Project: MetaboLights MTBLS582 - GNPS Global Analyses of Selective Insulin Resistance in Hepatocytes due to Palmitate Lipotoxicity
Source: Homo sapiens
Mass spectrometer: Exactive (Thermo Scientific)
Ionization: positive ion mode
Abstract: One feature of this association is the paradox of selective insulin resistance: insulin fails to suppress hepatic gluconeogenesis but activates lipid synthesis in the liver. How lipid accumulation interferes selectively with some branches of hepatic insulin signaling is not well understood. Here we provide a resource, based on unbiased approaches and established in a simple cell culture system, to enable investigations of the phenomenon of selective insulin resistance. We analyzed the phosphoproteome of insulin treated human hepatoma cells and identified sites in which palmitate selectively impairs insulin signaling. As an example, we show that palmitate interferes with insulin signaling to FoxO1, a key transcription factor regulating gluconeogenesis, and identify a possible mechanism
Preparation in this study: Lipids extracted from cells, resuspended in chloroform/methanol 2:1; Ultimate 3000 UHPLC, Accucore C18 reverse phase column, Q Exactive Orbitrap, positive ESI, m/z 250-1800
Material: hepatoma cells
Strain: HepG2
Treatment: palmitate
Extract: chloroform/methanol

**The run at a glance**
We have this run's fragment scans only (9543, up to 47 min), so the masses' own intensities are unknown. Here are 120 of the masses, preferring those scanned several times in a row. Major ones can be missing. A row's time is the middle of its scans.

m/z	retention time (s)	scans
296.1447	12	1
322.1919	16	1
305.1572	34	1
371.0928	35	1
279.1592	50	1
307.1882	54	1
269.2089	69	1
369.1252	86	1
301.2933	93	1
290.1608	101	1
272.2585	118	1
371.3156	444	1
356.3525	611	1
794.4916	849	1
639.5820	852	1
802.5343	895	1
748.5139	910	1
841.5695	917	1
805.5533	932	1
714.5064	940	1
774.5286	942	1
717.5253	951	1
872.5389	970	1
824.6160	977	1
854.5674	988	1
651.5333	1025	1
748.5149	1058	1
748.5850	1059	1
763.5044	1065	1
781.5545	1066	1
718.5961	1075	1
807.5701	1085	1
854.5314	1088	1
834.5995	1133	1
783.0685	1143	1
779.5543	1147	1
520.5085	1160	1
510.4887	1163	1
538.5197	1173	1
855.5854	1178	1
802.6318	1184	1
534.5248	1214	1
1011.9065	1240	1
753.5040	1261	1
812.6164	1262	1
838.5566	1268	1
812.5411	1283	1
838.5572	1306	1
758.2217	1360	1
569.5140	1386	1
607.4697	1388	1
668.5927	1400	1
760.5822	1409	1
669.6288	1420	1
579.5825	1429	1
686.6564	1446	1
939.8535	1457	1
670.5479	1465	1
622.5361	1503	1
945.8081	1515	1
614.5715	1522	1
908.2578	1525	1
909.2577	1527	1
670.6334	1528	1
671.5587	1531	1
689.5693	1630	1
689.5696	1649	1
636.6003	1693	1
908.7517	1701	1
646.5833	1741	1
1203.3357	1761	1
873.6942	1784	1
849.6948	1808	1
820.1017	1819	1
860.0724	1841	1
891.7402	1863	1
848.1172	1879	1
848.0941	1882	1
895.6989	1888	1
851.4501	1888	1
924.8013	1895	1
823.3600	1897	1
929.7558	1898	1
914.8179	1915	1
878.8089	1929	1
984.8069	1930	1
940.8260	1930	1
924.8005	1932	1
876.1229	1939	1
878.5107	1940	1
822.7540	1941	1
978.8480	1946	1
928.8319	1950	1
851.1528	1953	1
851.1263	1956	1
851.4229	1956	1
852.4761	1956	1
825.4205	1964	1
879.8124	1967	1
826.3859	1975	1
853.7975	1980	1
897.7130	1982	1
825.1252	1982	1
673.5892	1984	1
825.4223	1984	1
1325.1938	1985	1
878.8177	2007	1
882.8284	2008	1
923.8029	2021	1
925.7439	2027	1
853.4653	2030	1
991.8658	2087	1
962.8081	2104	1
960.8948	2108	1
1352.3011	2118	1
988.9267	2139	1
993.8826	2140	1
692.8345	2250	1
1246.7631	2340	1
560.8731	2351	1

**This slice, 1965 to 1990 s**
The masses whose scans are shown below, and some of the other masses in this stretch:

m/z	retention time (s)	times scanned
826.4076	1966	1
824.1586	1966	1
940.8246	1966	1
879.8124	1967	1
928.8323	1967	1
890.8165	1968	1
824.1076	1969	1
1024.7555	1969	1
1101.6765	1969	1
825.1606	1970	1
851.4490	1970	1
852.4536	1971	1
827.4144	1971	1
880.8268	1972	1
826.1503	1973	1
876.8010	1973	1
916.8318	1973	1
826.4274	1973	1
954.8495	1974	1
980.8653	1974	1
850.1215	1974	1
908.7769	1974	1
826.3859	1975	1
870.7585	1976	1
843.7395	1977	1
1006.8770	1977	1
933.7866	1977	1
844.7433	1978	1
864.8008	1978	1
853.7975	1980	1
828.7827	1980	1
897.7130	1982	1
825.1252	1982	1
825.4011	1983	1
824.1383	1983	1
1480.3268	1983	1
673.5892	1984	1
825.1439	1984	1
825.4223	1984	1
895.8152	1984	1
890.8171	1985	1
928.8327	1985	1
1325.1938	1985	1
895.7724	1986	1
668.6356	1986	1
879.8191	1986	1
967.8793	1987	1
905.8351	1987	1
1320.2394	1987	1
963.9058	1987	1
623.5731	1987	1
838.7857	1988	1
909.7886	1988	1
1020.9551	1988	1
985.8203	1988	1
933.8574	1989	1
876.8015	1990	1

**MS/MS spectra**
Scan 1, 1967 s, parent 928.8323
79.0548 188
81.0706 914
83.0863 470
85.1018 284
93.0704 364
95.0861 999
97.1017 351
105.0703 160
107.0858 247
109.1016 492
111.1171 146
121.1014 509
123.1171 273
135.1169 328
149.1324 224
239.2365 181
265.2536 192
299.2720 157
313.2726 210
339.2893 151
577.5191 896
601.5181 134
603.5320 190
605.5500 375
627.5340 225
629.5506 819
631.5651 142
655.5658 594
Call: [M+NH4]+ of TG 56:4, C59H106O6 (rule-based lipid annotation).
Peak formulas, by exact mass: 79.0548 C6H7+; 81.0706 C6H9+; 83.0863 C6H11+; 85.1018 C6H13+; 93.0704 C7H9+; 95.0861 C7H11+; 97.1017 C7H13+; 105.0703 C8H9+; 107.0858 C8H11+; 109.1016 C8H13+; 111.1171 C8H15+; 121.1014 C9H13+; 123.1171 C9H15+; 135.1169 C10H15+; 149.1324 C11H17+; 265.2536 C18H33O+

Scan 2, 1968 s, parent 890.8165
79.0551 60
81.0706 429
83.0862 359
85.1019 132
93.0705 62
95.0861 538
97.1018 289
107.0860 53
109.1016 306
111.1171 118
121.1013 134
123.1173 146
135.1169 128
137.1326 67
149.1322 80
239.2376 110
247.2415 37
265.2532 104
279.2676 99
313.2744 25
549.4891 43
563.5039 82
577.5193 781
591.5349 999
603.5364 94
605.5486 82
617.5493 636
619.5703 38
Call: Level 3: TG 53:2 | C56H104O6 | [M+NH4]+.
Peak formulas, by exact mass: 79.0551 C6H7+; 81.0706 C6H9+; 83.0862 C6H11+; 85.1019 C6H13+; 93.0705 C7H9+; 95.0861 C7H11+; 97.1018 C7H13+; 107.0860 C8H11+; 109.1016 C8H13+; 111.1171 C8H15+; 121.1013 C9H13+; 123.1173 C9H15+; 135.1169 C10H15+; 137.1326 C10H17+; 149.1322 C11H17+; 239.2376 C16H31O+; 265.2532 C18H33O+; 549.4891 C35H65O4+; 563.5039 C36H67O4+; 603.5364 C39H71O4+

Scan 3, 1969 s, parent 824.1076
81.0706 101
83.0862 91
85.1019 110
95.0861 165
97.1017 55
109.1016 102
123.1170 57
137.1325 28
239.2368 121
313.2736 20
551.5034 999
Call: Low-mass fragments fit 123.1170 C9H15+, 109.1016 C8H13+, 97.1017 C7H13+, 95.0861 C7H11+, 85.1019 C6H13+, 83.0862 C6H11+, 81.0706 C6H9+. No formula scored well. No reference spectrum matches.

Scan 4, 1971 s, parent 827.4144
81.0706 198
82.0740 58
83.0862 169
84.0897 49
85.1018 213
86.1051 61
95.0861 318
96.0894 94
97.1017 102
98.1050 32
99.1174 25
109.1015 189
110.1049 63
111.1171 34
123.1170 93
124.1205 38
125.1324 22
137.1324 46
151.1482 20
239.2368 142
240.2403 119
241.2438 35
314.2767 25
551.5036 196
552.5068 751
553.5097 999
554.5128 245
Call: Low-mass fragments fit 123.1170 C9H15+, 109.1015 C8H13+, 97.1017 C7H13+, 95.0861 C7H11+, 85.1018 C6H13+, 83.0862 C6H11+, 81.0706 C6H9+. No formula scored well. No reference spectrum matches.

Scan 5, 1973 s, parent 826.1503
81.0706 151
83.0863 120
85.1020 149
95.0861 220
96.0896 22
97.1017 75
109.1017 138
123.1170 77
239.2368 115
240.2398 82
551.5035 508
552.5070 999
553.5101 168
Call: Low-mass fragments fit 123.1170 C9H15+, 109.1017 C8H13+, 97.1017 C7H13+, 95.0861 C7H11+, 85.1020 C6H13+, 83.0863 C6H11+, 81.0706 C6H9+. No formula scored well. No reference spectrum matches.

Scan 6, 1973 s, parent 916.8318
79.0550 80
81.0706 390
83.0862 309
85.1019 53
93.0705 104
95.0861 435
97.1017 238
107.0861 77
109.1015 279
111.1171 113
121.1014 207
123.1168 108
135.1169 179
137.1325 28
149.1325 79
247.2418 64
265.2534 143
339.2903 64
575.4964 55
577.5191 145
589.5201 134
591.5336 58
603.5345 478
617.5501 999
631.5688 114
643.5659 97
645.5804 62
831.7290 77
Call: [M+NH4]+ of TG 55:3, C58H106O6 (rule-based lipid annotation).
Peak formulas, by exact mass: 79.0550 C6H7+; 81.0706 C6H9+; 83.0862 C6H11+; 85.1019 C6H13+; 93.0705 C7H9+; 95.0861 C7H11+; 97.1017 C7H13+; 107.0861 C8H11+; 109.1015 C8H13+; 111.1171 C8H15+; 121.1014 C9H13+; 123.1168 C9H15+; 135.1169 C10H15+; 149.1325 C11H17+; 265.2534 C18H33O+; 339.2903 C21H39O3+; 589.5201 C38H69O4+; 631.5688 C41H75O4+

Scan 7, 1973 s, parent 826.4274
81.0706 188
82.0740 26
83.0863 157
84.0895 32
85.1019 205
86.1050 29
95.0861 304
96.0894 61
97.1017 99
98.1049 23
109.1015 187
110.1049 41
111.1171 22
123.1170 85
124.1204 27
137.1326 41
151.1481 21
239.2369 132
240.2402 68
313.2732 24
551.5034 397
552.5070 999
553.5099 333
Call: Low-mass fragments fit 123.1170 C9H15+, 109.1015 C8H13+, 97.1017 C7H13+, 95.0861 C7H11+, 85.1019 C6H13+, 83.0863 C6H11+, 81.0706 C6H9+. No formula scored well. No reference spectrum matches.

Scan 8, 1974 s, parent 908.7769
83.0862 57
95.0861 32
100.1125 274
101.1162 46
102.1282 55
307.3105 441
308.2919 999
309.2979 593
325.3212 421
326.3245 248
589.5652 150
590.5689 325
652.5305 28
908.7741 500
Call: Low-mass fragments fit 102.1282 C6H16N+, 100.1125 C6H14N+, 83.0862 C6H11+. No formula scored well. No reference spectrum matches.

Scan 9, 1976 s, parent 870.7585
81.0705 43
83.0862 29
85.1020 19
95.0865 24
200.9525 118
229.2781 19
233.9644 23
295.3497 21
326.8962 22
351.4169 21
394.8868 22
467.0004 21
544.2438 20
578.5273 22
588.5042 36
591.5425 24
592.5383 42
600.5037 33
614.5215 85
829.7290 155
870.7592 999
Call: Ion formula probably C54H102NaO6+. The selected precursor is its M+1 isotope peak.

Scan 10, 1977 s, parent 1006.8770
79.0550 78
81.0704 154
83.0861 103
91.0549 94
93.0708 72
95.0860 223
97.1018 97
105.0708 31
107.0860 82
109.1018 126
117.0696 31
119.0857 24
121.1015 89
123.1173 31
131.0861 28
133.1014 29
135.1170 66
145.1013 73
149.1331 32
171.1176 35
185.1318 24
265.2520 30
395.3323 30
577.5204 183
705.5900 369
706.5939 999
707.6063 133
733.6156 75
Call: Low-mass fragments fit 145.1013 C11H13+, 135.1170 C10H15+, 121.1015 C9H13+, 109.1018 C8H13+, 107.0860 C8H11+, 97.1018 C7H13+, 95.0860 C7H11+, 93.0708 C7H9+, 91.0549 C7H7+, 83.0861 C6H11+, 81.0704 C6H9+, 79.0550 C6H7+. No formula scored well. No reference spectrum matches.

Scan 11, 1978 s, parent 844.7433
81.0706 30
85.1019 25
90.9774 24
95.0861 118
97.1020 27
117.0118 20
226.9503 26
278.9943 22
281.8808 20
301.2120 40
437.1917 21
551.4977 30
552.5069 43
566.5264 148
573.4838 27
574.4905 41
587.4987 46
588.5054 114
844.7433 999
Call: Composition C52H100NaO6+; not identified further. The selected precursor is its M+1 isotope peak.

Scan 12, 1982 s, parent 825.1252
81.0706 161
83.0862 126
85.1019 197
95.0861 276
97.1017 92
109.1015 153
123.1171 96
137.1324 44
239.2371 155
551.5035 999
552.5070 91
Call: Low-mass fragments fit 123.1171 C9H15+, 109.1015 C8H13+, 97.1017 C7H13+, 95.0861 C7H11+, 85.1019 C6H13+, 83.0862 C6H11+, 81.0706 C6H9+. No formula scored well. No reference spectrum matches.

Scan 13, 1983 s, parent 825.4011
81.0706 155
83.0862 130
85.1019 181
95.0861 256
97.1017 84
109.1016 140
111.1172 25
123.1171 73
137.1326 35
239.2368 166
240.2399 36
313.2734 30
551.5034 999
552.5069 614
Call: Low-mass fragments fit 123.1171 C9H15+, 109.1016 C8H13+, 97.1017 C7H13+, 95.0861 C7H11+, 85.1019 C6H13+, 83.0862 C6H11+, 81.0706 C6H9+. No formula scored well. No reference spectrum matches.

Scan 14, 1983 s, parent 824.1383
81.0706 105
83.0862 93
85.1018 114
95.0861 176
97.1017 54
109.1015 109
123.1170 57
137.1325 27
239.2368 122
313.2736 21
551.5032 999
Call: Low-mass fragments fit 123.1170 C9H15+, 109.1015 C8H13+, 97.1017 C7H13+, 95.0861 C7H11+, 85.1018 C6H13+, 83.0862 C6H11+, 81.0706 C6H9+. No formula scored well. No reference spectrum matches.

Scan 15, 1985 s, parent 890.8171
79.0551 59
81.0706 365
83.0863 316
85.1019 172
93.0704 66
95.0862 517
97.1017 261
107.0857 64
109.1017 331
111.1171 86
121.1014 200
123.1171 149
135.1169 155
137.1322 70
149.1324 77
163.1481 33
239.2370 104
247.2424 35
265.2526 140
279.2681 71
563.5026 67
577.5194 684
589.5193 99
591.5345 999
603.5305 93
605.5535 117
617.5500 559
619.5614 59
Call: triacylglycerol; TG 53:2; C56H104O6; [M+NH4]+.
Peak formulas, by exact mass: 79.0551 C6H7+; 81.0706 C6H9+; 83.0863 C6H11+; 85.1019 C6H13+; 93.0704 C7H9+; 95.0862 C7H11+; 97.1017 C7H13+; 107.0857 C8H11+; 109.1017 C8H13+; 111.1171 C8H15+; 121.1014 C9H13+; 123.1171 C9H15+; 135.1169 C10H15+; 137.1322 C10H17+; 149.1324 C11H17+; 605.5535 C39H73O4+

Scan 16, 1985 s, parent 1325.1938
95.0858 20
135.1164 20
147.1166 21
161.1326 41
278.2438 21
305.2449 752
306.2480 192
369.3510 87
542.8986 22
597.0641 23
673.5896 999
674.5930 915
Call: Ion formula probably C90H156NaO4+. The selected precursor is its M+1 isotope peak.

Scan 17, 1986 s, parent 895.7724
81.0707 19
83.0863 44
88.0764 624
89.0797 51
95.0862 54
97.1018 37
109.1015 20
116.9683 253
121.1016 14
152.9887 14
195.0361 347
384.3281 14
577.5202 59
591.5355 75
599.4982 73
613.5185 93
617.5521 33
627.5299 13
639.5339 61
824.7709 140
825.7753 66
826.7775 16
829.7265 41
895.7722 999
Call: Appears at about the same time as scan 15, and together they fit one molecule, C56H104O6, as [M+NH4]+ there and [M+Na]+ here. That would make the ion C56H104NaO6+.

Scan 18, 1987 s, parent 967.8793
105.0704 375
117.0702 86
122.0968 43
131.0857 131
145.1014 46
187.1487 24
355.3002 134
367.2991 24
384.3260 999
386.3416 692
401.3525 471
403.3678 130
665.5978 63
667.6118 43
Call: Low-mass fragments fit 131.0857 C10H11+, 117.0702 C9H9+, 105.0704 C8H9+. No formula scored well. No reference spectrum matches.

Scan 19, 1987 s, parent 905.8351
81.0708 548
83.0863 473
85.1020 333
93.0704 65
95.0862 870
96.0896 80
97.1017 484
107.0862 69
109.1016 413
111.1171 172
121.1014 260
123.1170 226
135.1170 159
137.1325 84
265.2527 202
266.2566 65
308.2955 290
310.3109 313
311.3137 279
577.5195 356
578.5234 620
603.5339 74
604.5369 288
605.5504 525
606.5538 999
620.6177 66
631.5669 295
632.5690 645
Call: Ion formula probably C57H110NO6+. Estimated probability 0.88. Likely class: Glycerolipids. The selected precursor is its M+1 isotope peak.

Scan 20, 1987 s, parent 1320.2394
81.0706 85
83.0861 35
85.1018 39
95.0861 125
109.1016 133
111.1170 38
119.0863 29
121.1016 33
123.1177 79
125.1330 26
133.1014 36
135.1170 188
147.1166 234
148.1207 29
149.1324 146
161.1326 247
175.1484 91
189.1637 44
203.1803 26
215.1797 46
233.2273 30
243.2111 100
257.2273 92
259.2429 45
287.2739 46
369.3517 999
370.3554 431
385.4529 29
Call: Low-mass fragments fit 161.1326 C12H17+, 135.1170 C10H15+, 123.1177 C9H15+, 109.1016 C8H13+, 95.0861 C7H11+, 81.0706 C6H9+. No formula scored well. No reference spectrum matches.

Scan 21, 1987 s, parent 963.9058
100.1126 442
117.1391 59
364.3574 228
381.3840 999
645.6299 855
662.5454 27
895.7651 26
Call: Low-mass fragments fit 117.1391 C6H17N2+, 100.1126 C6H14N+. No formula scored well. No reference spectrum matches.

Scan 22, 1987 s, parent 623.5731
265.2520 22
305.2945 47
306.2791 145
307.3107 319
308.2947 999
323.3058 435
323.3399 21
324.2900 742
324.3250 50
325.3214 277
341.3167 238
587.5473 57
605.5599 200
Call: Ion C38H75N2O4+, likely [M+H]+ of C38H74N2O4; structure open.

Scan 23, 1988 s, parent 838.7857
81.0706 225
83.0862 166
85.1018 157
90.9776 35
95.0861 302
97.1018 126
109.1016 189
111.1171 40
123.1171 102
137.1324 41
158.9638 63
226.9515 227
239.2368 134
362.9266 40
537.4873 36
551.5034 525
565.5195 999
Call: [M+NH4]+ of TG 49:0, C52H100O6 (rule-based lipid annotation).
Peak formulas, by exact mass: 81.0706 C6H9+; 83.0862 C6H11+; 85.1018 C6H13+; 95.0861 C7H11+; 97.1018 C7H13+; 109.1016 C8H13+; 123.1171 C9H15+; 137.1324 C10H17+; 565.5195 C36H69O4+

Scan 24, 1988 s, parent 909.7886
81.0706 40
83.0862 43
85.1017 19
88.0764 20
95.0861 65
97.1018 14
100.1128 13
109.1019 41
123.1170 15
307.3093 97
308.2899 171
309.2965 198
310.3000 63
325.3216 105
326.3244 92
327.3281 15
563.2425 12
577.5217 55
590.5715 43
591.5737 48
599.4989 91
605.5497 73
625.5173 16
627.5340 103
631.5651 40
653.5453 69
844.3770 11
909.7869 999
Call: Ion formula probably C57H106NaO6+.

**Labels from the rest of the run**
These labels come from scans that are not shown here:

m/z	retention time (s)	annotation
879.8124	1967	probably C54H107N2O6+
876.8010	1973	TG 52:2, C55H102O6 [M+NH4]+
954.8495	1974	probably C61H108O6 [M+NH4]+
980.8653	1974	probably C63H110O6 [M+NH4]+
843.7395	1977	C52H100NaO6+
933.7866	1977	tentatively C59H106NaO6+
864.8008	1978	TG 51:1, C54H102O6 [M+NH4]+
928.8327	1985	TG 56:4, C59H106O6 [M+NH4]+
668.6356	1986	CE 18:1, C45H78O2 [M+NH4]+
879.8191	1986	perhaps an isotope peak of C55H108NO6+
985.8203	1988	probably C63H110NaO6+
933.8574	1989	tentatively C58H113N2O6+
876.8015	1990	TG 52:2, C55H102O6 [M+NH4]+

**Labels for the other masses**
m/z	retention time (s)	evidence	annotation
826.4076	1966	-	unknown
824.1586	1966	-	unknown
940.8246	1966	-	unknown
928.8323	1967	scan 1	TG 56:4, C59H106O6 [M+NH4]+
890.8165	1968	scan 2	TG 53:2, C56H104O6 [M+NH4]+
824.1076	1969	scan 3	unknown
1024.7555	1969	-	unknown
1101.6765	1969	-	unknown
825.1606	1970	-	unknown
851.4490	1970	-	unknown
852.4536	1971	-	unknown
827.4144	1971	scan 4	unknown
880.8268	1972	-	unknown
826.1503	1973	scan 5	unknown
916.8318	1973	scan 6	TG 55:3, C58H106O6 [M+NH4]+
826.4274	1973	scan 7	unknown
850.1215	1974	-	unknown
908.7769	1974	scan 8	unknown
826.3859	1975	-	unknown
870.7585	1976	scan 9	perhaps an isotope peak of C54H102NaO6+
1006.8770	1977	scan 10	unknown
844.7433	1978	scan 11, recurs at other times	perhaps an isotope peak of C52H100NaO6+ (perhaps background, or a peak's tail)
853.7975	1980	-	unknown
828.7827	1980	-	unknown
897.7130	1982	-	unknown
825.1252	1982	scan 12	unknown
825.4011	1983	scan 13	unknown
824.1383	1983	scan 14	unknown
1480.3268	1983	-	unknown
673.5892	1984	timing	probably [M+Na]+ of the molecule that gives 668.6356 (CE 18:1)
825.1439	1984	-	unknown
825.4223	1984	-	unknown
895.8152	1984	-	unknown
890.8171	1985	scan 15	TG 53:2, C56H104O6 [M+NH4]+
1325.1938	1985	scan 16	perhaps an isotope peak of C90H156NaO4+
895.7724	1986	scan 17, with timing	probably [M+Na]+ of the molecule that gives 890.8171 (TG 53:2)
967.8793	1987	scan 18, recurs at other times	unknown (perhaps background, or a peak's tail)
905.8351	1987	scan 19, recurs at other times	perhaps an isotope peak of C57H110NO6+ (perhaps background, or a peak's tail)
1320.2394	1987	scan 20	unknown
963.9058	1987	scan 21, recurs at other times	unknown (perhaps background, or a peak's tail)
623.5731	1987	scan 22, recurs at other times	probably C38H74N2O4 [M+H]+ (perhaps background, or a peak's tail)
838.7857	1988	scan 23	TG 49:0, C52H100O6 [M+NH4]+
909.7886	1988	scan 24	tentatively C57H106NaO6+
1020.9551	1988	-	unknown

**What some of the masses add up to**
- At 1985 s, 2 masses probably come from one molecule, TG 53:2 (C56H104O6): 890.8171 [M+NH4]+ and 895.7724 [M+Na]+.
- At 1986 s, 2 masses probably come from one molecule, CE 18:1 (C45H78O2): 668.6356 [M+NH4]+ and 673.5892 [M+Na]+.